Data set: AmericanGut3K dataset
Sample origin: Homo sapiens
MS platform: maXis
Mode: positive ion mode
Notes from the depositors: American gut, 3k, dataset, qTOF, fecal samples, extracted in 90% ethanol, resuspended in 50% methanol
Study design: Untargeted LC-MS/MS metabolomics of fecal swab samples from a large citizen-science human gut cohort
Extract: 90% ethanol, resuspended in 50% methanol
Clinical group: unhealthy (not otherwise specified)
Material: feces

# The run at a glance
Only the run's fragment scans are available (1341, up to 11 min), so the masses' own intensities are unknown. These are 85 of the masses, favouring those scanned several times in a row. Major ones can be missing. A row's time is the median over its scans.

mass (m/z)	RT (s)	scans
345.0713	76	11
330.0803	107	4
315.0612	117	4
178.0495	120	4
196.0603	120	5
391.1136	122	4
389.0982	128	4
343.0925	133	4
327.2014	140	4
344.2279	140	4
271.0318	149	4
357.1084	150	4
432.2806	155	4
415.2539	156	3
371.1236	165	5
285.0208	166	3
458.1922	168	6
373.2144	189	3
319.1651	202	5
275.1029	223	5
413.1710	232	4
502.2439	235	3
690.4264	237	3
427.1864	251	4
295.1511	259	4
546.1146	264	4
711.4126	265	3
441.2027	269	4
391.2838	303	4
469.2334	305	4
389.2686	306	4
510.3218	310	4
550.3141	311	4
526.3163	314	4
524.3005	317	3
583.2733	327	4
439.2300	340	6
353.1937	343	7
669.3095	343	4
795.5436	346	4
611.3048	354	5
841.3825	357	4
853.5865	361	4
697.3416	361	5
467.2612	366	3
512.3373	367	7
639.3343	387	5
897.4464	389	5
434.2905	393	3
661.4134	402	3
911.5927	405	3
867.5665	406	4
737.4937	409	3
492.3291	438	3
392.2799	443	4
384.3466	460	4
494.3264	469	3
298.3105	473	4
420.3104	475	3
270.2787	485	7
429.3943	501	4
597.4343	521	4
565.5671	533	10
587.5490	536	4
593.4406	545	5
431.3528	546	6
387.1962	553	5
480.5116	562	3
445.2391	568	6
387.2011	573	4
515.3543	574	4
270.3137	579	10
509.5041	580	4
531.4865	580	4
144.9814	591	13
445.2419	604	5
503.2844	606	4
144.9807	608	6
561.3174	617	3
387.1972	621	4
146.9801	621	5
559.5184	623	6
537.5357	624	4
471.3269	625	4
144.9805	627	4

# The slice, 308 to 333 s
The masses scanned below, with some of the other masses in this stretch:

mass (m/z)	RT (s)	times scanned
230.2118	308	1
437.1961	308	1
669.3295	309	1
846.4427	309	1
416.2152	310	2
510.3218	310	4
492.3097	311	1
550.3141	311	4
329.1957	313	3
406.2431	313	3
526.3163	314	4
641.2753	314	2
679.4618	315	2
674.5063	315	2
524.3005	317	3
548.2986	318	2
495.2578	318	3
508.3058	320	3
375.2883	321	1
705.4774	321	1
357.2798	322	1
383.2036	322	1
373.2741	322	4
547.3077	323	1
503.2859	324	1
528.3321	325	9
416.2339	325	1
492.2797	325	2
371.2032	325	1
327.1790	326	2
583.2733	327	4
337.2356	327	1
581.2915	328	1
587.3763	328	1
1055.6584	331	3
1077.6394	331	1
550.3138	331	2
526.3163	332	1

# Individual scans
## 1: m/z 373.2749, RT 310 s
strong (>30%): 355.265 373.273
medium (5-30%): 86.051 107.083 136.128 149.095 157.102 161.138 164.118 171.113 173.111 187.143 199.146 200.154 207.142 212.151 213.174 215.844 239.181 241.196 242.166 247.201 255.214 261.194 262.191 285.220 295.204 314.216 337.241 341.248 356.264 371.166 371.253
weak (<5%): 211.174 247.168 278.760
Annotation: Tentative composition C24H37O3+.

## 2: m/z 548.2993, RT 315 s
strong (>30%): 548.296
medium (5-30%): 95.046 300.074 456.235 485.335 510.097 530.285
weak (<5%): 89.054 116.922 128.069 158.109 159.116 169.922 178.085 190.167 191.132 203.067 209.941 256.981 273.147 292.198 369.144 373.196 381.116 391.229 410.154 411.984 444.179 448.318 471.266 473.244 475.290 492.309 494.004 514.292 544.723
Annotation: Tentative composition C31H43NNaO6+. This ion alone may not settle the call.

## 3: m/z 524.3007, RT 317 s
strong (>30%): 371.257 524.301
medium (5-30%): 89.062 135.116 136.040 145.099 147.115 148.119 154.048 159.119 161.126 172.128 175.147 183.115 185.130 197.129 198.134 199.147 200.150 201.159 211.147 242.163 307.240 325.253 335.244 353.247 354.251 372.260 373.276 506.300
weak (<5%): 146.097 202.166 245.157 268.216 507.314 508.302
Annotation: Tentative composition C31H42NO6+. A better scan would help confirm this.
Annotated peaks:
135.116 = C10H15+
146.097 = C10H12N+
175.147 = C13H19+
199.147 = C15H19+
211.147 = C16H19+
307.240 = C23H31+
325.253 = C23H33O+
335.244 = C17H35O6+
353.247 = C24H33O2+
371.257 = C24H35O3+
373.276 = C27H35N+•
524.301 = C31H42NO6+ (precursor)

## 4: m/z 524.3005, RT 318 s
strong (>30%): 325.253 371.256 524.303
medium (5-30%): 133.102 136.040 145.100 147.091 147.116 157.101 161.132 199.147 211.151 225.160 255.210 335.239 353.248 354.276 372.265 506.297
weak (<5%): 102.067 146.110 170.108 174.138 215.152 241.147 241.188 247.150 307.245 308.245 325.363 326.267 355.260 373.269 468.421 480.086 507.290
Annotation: Tentative composition C31H42NO6+. A better scan would help confirm this.
Annotated peaks:
133.102 = C10H13+
136.040 = C7H6NO2+
145.100 = C11H13+
147.116 = C11H15+
157.101 = C12H13+
161.132 = C12H17+
199.147 = C15H19+
241.147 = C16H19NO+•
255.210 = C19H27+
325.253 = C23H33O+
326.267 = C19H36NO3+
353.248 = C24H33O2+
355.260 = C24H35O2+
371.256 = C24H35O3+
372.265 = C24H36O3+•
524.303 = C31H42NO6+ (precursor)

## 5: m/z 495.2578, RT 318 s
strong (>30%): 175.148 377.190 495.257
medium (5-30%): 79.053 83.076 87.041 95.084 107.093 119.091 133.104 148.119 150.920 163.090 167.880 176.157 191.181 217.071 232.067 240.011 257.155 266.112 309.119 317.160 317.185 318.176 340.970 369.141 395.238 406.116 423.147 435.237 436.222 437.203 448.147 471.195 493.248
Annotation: Tentative composition C24H40NaO9+. A better scan would help confirm this.

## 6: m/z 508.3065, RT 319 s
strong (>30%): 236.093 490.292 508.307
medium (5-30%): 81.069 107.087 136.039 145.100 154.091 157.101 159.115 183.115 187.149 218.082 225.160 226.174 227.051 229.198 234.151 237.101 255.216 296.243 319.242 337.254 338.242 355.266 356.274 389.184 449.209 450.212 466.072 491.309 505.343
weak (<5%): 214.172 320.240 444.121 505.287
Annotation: By mass alone: 157.101 C12H13+, 81.069 C6H9+.

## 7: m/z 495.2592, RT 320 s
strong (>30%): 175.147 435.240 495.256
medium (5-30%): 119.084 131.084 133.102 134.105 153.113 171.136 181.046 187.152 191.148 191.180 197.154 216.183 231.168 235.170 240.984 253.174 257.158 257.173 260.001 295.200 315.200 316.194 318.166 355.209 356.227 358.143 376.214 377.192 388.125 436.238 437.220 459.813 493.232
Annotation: Tentative composition C24H40NaO9+. A better scan would help confirm this.

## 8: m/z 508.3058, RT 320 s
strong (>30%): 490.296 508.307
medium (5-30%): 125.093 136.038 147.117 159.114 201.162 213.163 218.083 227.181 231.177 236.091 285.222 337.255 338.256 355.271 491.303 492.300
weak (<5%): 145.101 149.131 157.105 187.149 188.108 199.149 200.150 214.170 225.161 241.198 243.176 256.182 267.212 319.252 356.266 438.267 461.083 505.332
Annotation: Neutral losses: H2O to 490.296. By mass alone: 147.117 C11H15+, 145.101 C11H13+.

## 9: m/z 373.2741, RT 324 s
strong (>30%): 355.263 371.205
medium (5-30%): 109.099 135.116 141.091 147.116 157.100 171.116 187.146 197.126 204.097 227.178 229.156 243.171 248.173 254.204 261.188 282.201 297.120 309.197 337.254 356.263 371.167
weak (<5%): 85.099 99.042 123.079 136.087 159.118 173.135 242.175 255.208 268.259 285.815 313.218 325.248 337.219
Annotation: Tentative composition C24H37O3+. Much of the strong signal is not assigned to this ion.

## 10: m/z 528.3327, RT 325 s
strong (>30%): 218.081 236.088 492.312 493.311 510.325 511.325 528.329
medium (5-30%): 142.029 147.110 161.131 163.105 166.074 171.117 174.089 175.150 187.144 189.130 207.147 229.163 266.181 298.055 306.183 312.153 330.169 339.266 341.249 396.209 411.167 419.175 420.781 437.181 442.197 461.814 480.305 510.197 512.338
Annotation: Tentative composition C31H46NO6+.

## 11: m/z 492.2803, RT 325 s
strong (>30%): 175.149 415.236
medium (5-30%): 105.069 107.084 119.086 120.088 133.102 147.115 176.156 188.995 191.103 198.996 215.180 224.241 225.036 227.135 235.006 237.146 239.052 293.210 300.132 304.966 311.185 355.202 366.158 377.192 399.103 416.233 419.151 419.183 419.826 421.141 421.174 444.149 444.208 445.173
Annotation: Ion C23H42NO10+, likely [M+NH4]+ of C23H38O10; structure open. A better scan would help confirm this.
Annotated peaks:
105.069 = C8H9+
107.084 = C8H11+
119.086 = C9H11+
175.149 = C13H19+
176.156 = C13H20+•
215.180 = C16H23+
293.210 = C18H29O3+
311.185 = C17H27O5+

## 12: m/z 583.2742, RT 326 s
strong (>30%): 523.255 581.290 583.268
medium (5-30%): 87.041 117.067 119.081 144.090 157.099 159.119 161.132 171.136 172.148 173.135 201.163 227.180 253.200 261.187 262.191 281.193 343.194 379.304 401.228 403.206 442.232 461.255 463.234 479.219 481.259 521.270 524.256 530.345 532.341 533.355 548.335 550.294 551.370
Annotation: By mass alone: 161.132 C12H17+, 119.081 C4H11N2O2+.

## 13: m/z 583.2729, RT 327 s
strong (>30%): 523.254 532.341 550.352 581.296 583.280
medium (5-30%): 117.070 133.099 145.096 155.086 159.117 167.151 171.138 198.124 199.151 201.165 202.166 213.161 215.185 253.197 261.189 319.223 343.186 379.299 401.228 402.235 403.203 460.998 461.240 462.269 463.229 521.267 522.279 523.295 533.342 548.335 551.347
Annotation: Neutral losses: C2H4O2 to 523.254. By mass alone: 171.138 C10H19O2+, 159.117 C12H15+, 145.096 C6H13N2O2+, 117.070 C9H9+.

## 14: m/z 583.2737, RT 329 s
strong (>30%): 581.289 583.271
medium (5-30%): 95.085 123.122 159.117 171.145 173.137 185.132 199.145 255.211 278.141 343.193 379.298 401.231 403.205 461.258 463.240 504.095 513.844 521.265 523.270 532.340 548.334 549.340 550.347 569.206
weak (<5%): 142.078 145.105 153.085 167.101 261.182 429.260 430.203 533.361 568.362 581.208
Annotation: Tentative composition C27H44NaO12+. A better scan would help confirm this.

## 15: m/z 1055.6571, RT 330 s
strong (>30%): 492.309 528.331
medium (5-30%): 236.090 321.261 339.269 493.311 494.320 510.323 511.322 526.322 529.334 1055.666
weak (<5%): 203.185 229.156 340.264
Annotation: Ion formula C62H91N2O12+; adduct and structure open.
Annotated peaks:
236.090 = C12H14NO4+
321.261 = C17H37O5+
339.269 = C24H35O+
340.264 = C23H34NO+
492.309 = C31H42NO4+
1055.666 = C62H91N2O12+ (precursor)

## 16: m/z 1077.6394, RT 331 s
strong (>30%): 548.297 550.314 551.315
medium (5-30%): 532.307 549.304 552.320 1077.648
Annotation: Tentative composition C62H90N2NaO12+. Much of the strong signal is not assigned to this ion.

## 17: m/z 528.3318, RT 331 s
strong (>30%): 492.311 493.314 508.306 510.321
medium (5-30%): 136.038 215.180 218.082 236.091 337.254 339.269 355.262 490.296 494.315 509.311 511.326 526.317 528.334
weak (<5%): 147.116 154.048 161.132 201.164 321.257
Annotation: Ion formula C31H46NO6+; adduct and structure open. Likely class: Steroids and steroid derivatives.
Annotated peaks:
136.038 = C7H6NO2+
147.116 = C11H15+
154.048 = C7H8NO3+
161.132 = C12H17+
201.164 = C15H21+
215.180 = C16H23+
218.082 = C12H12NO3+
236.091 = C12H14NO4+
321.257 = C24H33+
337.254 = C24H33O+
339.269 = C24H35O+
355.262 = C24H35O2+
492.311 = C31H42NO4+ loss of 2 H2O
510.321 = C31H44NO5+ loss of H2O
528.334 = C31H46NO6+ (precursor)

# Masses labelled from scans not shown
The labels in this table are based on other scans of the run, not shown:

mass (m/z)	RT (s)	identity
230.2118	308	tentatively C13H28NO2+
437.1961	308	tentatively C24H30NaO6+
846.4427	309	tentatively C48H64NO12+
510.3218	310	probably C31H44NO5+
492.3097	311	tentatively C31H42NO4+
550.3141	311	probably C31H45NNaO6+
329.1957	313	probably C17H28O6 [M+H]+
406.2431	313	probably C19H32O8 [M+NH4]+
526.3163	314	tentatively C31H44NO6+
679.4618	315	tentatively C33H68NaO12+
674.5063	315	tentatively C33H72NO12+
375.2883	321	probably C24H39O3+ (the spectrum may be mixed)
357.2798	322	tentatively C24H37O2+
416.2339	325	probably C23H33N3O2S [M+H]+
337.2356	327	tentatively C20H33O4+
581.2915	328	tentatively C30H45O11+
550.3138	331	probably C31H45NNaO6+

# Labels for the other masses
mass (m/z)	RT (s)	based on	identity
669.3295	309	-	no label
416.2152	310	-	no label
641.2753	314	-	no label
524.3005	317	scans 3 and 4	tentatively C31H42NO6+
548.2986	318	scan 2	tentatively C31H43NNaO6+
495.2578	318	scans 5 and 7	tentatively C24H40NaO9+
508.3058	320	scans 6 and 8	no label
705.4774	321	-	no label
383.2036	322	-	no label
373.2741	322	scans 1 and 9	tentatively C24H37O3+
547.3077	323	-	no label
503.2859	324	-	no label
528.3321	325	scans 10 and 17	tentatively C31H46NO6+
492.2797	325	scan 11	probably C23H38O10 [M+NH4]+
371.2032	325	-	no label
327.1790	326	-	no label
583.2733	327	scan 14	tentatively C27H44NaO12+
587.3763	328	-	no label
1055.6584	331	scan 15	C62H91N2O12+
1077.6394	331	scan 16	tentatively C62H90N2NaO12+ (the spectrum may be mixed)
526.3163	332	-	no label